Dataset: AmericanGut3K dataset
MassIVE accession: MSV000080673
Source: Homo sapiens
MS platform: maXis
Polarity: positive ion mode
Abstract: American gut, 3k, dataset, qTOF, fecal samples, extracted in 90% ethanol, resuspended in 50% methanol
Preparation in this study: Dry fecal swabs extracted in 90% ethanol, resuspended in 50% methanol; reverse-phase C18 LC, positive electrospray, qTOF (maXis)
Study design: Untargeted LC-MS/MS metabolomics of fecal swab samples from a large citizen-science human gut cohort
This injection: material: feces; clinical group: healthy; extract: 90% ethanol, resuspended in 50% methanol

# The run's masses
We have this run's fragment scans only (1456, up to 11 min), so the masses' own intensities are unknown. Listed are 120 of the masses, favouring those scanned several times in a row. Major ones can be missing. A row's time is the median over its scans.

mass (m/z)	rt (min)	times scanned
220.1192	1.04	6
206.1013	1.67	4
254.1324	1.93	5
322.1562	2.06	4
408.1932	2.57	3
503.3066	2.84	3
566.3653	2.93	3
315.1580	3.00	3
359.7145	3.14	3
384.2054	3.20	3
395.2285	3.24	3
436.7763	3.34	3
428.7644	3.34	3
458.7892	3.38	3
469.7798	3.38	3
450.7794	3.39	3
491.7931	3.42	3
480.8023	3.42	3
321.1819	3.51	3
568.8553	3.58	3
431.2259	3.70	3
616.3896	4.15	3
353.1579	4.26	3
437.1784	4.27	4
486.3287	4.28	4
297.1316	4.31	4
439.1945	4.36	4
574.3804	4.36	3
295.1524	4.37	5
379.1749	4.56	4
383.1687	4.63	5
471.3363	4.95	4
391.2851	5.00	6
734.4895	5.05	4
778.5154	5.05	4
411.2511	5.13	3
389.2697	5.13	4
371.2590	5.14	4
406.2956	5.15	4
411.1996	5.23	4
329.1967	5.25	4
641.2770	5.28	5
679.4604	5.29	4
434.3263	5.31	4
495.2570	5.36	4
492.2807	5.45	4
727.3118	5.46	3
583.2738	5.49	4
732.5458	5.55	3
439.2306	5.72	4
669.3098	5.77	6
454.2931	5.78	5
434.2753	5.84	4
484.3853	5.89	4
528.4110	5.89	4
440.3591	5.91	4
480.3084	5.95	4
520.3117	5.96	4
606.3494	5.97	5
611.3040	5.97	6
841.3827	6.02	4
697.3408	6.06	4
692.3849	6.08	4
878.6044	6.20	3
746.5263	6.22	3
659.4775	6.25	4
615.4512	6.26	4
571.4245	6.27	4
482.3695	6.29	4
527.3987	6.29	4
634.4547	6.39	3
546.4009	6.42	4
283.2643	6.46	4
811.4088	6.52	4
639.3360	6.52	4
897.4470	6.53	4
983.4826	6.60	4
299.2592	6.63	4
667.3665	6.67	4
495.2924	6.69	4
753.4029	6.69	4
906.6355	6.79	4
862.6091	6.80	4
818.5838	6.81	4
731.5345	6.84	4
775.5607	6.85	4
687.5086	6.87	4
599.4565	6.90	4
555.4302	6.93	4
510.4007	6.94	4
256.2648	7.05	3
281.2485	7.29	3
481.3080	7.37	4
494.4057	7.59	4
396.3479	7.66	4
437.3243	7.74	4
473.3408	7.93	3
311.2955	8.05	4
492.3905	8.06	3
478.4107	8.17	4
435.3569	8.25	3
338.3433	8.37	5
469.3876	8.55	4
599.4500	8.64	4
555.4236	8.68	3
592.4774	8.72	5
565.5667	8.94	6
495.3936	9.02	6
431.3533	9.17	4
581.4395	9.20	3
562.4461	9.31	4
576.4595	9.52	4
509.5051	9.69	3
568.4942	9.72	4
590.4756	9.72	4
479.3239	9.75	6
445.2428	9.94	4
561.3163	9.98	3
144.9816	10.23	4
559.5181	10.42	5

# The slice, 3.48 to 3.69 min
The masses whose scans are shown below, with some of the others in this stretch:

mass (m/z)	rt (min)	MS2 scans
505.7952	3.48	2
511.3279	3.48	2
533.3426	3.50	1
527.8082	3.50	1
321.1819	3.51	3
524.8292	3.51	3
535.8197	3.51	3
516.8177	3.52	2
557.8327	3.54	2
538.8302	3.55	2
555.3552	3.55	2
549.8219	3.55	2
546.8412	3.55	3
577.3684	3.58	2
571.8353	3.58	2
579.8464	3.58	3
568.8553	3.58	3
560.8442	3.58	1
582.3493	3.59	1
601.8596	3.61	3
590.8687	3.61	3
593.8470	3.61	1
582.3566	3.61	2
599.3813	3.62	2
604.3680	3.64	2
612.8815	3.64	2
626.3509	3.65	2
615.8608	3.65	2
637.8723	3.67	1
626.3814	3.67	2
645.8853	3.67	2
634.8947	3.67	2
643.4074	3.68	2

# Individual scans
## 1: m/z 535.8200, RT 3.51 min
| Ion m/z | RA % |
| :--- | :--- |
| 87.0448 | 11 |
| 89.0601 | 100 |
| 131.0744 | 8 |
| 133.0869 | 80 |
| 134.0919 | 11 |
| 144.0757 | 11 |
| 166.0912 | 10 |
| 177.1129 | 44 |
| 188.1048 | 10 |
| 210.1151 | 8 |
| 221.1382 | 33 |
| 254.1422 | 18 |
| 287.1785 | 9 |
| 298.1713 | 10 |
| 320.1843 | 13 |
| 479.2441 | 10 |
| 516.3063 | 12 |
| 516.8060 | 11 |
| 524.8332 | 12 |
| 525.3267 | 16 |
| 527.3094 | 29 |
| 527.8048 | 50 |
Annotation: By mass alone: 144.0757 C5H10N3O2+, 89.0601 C4H9O2+, 87.0448 C4H7O2+. Commonly read as 89.0601 (polyethylene glycol unit), though other structures fit. No formula scored well. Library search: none.

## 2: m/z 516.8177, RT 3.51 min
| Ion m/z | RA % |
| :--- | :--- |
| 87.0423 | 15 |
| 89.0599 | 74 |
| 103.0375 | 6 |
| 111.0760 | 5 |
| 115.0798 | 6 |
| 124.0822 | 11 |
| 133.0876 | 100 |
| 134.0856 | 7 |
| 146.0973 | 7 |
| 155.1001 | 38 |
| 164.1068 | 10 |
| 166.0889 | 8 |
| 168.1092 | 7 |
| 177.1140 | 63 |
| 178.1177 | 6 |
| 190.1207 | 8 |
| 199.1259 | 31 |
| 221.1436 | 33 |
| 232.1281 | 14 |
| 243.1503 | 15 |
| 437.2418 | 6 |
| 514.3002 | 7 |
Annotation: By mass alone: 89.0599 C4H9O2+. Commonly read as 89.0599 (polyethylene glycol unit), though other structures fit. No formula scored well. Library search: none.

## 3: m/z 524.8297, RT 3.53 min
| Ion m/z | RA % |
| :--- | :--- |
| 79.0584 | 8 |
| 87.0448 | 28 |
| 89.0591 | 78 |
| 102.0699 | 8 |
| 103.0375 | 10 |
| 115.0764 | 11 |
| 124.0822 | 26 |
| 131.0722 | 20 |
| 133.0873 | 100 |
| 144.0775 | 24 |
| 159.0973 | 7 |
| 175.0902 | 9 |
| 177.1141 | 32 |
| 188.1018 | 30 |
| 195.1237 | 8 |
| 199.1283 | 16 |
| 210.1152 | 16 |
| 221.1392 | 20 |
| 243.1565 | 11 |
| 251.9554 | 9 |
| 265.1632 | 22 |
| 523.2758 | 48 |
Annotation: By mass alone: 89.0591 C4H9O2+, 87.0448 C4H7O2+. Commonly read as 89.0591 (polyethylene glycol unit), though other structures fit. No formula scored well. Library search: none.

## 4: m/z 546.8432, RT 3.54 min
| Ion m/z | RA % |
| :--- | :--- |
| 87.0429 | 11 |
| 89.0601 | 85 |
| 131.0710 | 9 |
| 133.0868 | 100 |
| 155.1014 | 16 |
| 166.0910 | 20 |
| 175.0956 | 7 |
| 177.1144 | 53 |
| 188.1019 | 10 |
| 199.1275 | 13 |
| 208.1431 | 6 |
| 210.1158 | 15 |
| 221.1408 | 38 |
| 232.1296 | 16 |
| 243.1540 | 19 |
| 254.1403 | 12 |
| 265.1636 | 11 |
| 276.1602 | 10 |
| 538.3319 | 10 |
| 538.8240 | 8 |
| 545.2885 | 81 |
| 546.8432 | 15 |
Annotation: By mass alone: 131.0710 C6H11O3+, 89.0601 C4H9O2+, 87.0429 C4H7O2+. Commonly read as 89.0601 (polyethylene glycol unit), though other structures fit. No formula scored well. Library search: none.

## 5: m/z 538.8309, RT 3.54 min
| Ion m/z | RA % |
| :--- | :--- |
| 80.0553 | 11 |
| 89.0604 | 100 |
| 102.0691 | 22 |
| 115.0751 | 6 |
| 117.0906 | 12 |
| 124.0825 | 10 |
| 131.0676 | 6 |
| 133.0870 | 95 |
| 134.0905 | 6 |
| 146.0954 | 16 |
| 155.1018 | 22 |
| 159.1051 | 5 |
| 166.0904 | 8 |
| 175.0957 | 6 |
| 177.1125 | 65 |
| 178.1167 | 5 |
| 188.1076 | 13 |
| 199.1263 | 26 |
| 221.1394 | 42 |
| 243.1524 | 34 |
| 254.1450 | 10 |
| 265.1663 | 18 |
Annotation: By mass alone: 146.0954 C10H12N+, 89.0604 C4H9O2+. Commonly read as 89.0604 (polyethylene glycol unit), though other structures fit. No formula scored well. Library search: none.

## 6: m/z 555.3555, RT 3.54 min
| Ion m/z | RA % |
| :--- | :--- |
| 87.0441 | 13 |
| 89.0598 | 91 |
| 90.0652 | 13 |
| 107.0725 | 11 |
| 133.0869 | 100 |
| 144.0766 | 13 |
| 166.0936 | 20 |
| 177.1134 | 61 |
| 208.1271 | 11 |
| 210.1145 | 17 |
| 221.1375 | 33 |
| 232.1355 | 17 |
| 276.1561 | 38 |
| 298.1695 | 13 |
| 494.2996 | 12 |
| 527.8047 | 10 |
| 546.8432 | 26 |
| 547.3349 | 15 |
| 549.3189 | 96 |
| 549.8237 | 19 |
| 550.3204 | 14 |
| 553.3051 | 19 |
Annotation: Ion formula probably C30H51O9+. A better scan would help confirm this.

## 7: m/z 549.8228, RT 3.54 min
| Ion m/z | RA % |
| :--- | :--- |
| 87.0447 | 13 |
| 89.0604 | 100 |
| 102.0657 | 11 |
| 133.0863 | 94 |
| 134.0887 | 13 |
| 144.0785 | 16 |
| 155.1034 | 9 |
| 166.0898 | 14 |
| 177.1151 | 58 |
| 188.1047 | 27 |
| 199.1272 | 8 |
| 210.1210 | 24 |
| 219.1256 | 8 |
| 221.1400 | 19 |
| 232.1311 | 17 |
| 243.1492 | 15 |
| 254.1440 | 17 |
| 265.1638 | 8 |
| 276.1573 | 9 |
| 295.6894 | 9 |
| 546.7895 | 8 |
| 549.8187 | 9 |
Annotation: By mass alone: 102.0657 C3H8N3O+, 89.0604 C4H9O2+, 87.0447 C4H7O2+. Commonly read as 89.0604 (polyethylene glycol unit), though other structures fit. No formula scored well. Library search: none.

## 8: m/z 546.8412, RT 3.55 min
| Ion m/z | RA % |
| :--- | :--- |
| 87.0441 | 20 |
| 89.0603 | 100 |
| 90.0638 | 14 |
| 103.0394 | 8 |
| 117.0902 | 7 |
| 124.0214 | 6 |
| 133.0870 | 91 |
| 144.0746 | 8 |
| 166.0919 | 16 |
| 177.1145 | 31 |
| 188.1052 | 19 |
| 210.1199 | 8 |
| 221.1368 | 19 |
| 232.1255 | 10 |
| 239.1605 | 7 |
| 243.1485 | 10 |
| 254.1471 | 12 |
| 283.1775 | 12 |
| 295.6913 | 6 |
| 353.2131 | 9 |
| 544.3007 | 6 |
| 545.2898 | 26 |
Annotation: By mass alone: 103.0394 C4H7O3+, 89.0603 C4H9O2+, 87.0441 C4H7O2+. Commonly read as 89.0603 (polyethylene glycol unit), though other structures fit. No formula scored well. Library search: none.

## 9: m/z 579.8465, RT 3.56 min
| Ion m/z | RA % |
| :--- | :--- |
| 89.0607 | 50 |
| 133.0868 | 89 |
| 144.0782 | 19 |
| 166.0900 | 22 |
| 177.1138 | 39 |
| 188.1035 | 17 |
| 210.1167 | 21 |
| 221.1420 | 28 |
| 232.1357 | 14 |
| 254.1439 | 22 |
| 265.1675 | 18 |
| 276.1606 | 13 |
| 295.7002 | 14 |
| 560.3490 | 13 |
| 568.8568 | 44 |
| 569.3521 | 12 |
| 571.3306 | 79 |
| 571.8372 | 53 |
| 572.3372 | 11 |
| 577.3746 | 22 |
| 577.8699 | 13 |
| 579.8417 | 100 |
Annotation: No formula scored well. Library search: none.

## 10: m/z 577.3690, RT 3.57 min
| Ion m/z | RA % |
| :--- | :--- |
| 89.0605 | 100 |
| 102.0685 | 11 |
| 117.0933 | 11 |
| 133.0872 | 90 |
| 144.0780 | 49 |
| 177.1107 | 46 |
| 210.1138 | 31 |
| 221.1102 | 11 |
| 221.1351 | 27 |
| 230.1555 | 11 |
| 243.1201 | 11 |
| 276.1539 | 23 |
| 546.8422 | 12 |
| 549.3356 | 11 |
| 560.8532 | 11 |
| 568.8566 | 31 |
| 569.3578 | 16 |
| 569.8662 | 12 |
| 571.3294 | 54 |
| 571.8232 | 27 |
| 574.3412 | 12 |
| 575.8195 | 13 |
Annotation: Mass differences fit C2H4 to 549.3356. By mass alone: 89.0605 C4H9O2+. Commonly read as 89.0605 (polyethylene glycol unit), though other structures fit. No formula scored well. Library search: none.

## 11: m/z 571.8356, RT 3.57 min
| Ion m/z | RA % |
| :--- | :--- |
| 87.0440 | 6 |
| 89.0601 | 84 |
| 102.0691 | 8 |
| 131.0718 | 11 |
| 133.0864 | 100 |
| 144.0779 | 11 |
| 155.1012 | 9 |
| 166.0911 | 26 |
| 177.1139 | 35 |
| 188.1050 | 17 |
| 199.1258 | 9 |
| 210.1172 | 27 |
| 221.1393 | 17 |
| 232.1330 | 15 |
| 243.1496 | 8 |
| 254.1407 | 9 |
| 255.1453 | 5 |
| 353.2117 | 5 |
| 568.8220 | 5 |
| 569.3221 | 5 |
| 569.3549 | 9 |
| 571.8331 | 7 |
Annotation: By mass alone: 89.0601 C4H9O2+, 87.0440 C4H7O2+. Commonly read as 89.0601 (polyethylene glycol unit), though other structures fit. No formula scored well. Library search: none.

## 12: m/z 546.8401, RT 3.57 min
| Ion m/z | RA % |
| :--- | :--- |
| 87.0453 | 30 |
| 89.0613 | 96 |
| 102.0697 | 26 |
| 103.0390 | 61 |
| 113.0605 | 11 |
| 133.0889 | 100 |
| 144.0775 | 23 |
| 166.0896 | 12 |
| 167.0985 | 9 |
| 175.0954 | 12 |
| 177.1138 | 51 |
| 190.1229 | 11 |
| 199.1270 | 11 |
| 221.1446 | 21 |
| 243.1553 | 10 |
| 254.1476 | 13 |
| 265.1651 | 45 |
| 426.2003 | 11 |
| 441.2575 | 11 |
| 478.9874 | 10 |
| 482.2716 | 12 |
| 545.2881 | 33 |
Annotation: Ion formula probably C15H9BrKO11S2+. Much of the strong signal is not assigned to this ion.

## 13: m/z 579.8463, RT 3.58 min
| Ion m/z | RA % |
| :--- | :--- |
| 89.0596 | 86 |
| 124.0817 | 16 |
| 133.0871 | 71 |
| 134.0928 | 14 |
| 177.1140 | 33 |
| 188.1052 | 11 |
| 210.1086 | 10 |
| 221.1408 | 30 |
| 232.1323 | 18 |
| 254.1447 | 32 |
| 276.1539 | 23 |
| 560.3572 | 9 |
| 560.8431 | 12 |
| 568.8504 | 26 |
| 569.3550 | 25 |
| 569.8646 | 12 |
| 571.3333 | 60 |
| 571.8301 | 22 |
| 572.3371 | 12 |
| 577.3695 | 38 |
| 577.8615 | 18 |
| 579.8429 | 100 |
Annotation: By mass alone: 89.0596 C4H9O2+. Commonly read as 89.0596 (polyethylene glycol unit), though other structures fit. No formula scored well. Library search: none.

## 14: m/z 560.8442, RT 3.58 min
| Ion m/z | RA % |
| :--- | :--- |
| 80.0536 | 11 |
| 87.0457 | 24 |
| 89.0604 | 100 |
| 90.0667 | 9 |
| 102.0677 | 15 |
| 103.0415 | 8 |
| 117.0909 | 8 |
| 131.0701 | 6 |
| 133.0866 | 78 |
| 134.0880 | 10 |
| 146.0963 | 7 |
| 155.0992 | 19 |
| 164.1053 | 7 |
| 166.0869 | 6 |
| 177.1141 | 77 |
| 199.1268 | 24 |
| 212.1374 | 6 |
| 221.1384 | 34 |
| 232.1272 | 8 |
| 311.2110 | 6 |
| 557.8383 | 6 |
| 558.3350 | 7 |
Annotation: By mass alone: 166.0869 C9H12NO2+, 146.0963 C10H12N+, 89.0604 C4H9O2+. Commonly read as 89.0604 (polyethylene glycol unit), though other structures fit. No formula scored well. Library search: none.

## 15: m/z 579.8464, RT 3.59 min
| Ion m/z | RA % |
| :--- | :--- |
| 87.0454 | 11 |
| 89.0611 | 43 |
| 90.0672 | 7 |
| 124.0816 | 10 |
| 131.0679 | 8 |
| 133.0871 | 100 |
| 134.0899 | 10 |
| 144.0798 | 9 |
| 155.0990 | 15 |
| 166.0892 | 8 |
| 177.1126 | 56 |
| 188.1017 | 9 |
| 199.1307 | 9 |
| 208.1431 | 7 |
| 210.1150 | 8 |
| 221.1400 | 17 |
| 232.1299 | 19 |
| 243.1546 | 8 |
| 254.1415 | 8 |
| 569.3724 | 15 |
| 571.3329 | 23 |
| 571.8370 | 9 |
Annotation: By mass alone: 144.0798 C10H10N+. No formula scored well. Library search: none.

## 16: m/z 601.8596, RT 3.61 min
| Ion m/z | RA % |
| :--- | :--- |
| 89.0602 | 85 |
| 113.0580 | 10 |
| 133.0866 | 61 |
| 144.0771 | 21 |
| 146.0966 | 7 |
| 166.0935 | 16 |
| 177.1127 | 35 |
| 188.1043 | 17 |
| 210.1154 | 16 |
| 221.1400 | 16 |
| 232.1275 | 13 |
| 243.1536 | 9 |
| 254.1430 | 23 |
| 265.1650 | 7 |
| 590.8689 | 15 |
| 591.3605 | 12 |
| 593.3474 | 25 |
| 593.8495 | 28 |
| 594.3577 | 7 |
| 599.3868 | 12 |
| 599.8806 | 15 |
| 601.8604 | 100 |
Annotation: By mass alone: 146.0966 C10H12N+, 89.0602 C4H9O2+. Commonly read as 89.0602 (polyethylene glycol unit), though other structures fit. No formula scored well. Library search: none.

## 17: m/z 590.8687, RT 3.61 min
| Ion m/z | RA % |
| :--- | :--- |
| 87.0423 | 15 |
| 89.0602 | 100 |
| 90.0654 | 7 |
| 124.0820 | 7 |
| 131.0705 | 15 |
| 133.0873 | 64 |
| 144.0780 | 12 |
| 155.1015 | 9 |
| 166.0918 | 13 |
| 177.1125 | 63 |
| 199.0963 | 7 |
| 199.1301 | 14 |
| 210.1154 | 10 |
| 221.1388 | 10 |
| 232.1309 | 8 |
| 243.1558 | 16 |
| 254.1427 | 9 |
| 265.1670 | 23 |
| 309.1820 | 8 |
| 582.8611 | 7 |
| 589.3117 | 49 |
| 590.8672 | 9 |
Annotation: By mass alone: 131.0705 C6H11O3+, 89.0602 C4H9O2+. Commonly read as 89.0602 (polyethylene glycol unit), though other structures fit. No formula scored well. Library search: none.

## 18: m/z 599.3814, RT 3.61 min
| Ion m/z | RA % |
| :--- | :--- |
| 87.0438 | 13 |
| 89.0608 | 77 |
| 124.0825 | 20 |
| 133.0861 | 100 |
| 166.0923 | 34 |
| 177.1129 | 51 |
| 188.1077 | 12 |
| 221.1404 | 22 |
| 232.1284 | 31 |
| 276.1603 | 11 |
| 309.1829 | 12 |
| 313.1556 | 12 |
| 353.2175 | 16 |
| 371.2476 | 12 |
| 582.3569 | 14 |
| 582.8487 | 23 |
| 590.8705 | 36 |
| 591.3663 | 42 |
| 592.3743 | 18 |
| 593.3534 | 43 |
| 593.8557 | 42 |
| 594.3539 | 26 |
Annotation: By mass alone: 87.0438 C4H7O2+. No formula scored well. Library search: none.

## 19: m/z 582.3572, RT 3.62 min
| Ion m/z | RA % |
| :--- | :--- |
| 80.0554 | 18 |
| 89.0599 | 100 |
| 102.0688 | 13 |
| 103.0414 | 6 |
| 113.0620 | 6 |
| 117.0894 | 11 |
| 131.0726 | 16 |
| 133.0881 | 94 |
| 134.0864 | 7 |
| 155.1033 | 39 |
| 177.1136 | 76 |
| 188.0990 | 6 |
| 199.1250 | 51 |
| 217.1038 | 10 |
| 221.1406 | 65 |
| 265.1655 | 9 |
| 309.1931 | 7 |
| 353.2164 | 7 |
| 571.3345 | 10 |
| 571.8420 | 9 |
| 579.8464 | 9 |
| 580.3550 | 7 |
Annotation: Ion formula probably C38H48NO4+. This ion alone may not settle the call.

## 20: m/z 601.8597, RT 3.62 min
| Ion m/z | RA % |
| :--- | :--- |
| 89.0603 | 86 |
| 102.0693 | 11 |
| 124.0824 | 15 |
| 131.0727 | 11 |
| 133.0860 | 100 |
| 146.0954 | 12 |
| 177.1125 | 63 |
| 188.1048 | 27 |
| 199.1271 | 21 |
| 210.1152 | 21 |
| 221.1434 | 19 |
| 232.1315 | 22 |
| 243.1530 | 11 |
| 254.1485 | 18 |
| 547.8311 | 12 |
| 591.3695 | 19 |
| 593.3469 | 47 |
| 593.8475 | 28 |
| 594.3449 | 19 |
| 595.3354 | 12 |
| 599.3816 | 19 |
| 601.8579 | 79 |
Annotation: By mass alone: 146.0954 C10H12N+, 89.0603 C4H9O2+. Commonly read as 89.0603 (polyethylene glycol unit), though other structures fit. No formula scored well. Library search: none.

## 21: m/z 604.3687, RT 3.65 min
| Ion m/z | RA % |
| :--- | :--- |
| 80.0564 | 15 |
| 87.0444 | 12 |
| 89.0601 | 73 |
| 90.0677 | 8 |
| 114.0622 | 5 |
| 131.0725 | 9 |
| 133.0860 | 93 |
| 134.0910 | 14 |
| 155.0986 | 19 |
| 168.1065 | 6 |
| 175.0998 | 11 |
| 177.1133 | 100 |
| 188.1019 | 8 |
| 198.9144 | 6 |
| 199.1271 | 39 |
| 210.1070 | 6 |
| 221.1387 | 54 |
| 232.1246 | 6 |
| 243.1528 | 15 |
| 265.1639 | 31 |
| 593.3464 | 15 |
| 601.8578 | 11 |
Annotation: Ion formula probably C30H54NO11+. A better scan would help confirm this.

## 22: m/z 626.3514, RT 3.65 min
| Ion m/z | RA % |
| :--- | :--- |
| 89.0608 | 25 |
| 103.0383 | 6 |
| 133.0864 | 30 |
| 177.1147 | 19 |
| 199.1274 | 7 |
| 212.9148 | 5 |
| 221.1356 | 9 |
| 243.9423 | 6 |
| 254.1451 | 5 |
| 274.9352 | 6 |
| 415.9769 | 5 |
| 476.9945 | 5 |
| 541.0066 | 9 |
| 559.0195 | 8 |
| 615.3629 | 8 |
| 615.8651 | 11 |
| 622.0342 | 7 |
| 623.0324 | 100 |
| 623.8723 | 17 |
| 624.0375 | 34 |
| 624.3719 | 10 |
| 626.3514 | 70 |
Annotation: Ion formula probably C30H53NNaO11+. This ion alone may not settle the call.

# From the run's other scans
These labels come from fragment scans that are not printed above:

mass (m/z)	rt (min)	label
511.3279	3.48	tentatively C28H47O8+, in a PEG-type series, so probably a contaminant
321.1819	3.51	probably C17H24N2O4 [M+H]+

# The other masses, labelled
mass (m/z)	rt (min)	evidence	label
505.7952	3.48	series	probably an ethoxylated polymer, one of a series 44.026 Da apart in neutral mass
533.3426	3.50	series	probably an ethoxylated polymer, one of a series 44.026 Da apart in neutral mass
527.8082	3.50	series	probably an ethoxylated polymer, one of a series 44.026 Da apart in neutral mass
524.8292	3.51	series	probably an ethoxylated polymer, one of a series 44.026 Da apart in neutral mass
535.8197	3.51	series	probably an ethoxylated polymer, one of a series 44.026 Da apart in neutral mass
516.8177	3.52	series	probably an ethoxylated polymer, one of a series 44.026 Da apart in neutral mass
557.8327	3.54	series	probably an ethoxylated polymer, one of a series 44.026 Da apart in neutral mass
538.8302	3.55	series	probably an ethoxylated polymer, one of a series 44.026 Da apart in neutral mass
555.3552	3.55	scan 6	tentatively C30H51O9+, in a PEG-type series, so probably a contaminant
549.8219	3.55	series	probably an ethoxylated polymer, one of a series 44.026 Da apart in neutral mass
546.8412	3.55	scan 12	tentatively C15H9BrKO11S2+ (the spectrum may be mixed), in a PEG-type series, so probably a contaminant
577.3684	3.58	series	probably an ethoxylated polymer, one of a series 44.026 Da apart in neutral mass
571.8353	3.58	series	probably an ethoxylated polymer, one of a series 44.026 Da apart in neutral mass
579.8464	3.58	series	probably an ethoxylated polymer, one of a series 44.026 Da apart in neutral mass
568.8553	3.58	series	probably an ethoxylated polymer, one of a series 44.026 Da apart in neutral mass
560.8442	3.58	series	probably an ethoxylated polymer, one of a series 44.026 Da apart in neutral mass
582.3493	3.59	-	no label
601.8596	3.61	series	probably an ethoxylated polymer, one of a series 44.026 Da apart in neutral mass
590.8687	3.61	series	probably an ethoxylated polymer, one of a series 44.026 Da apart in neutral mass
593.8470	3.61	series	probably an ethoxylated polymer, one of a series 44.026 Da apart in neutral mass
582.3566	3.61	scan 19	tentatively C38H48NO4+, in a PEG-type series, so probably a contaminant
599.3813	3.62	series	probably an ethoxylated polymer, one of a series 44.026 Da apart in neutral mass
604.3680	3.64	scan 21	tentatively C30H54NO11+, in a PEG-type series, so probably a contaminant
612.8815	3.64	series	probably an ethoxylated polymer, one of a series 44.026 Da apart in neutral mass
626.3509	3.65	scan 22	tentatively C30H53NNaO11+
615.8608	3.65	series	probably an ethoxylated polymer, one of a series 44.026 Da apart in neutral mass
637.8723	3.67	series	probably an ethoxylated polymer, one of a series 44.026 Da apart in neutral mass
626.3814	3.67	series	probably an ethoxylated polymer, one of a series 44.026 Da apart in neutral mass
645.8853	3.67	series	probably an ethoxylated polymer, one of a series 44.026 Da apart in neutral mass
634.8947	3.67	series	probably an ethoxylated polymer, one of a series 44.026 Da apart in neutral mass
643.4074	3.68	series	probably an ethoxylated polymer, one of a series 44.026 Da apart in neutral mass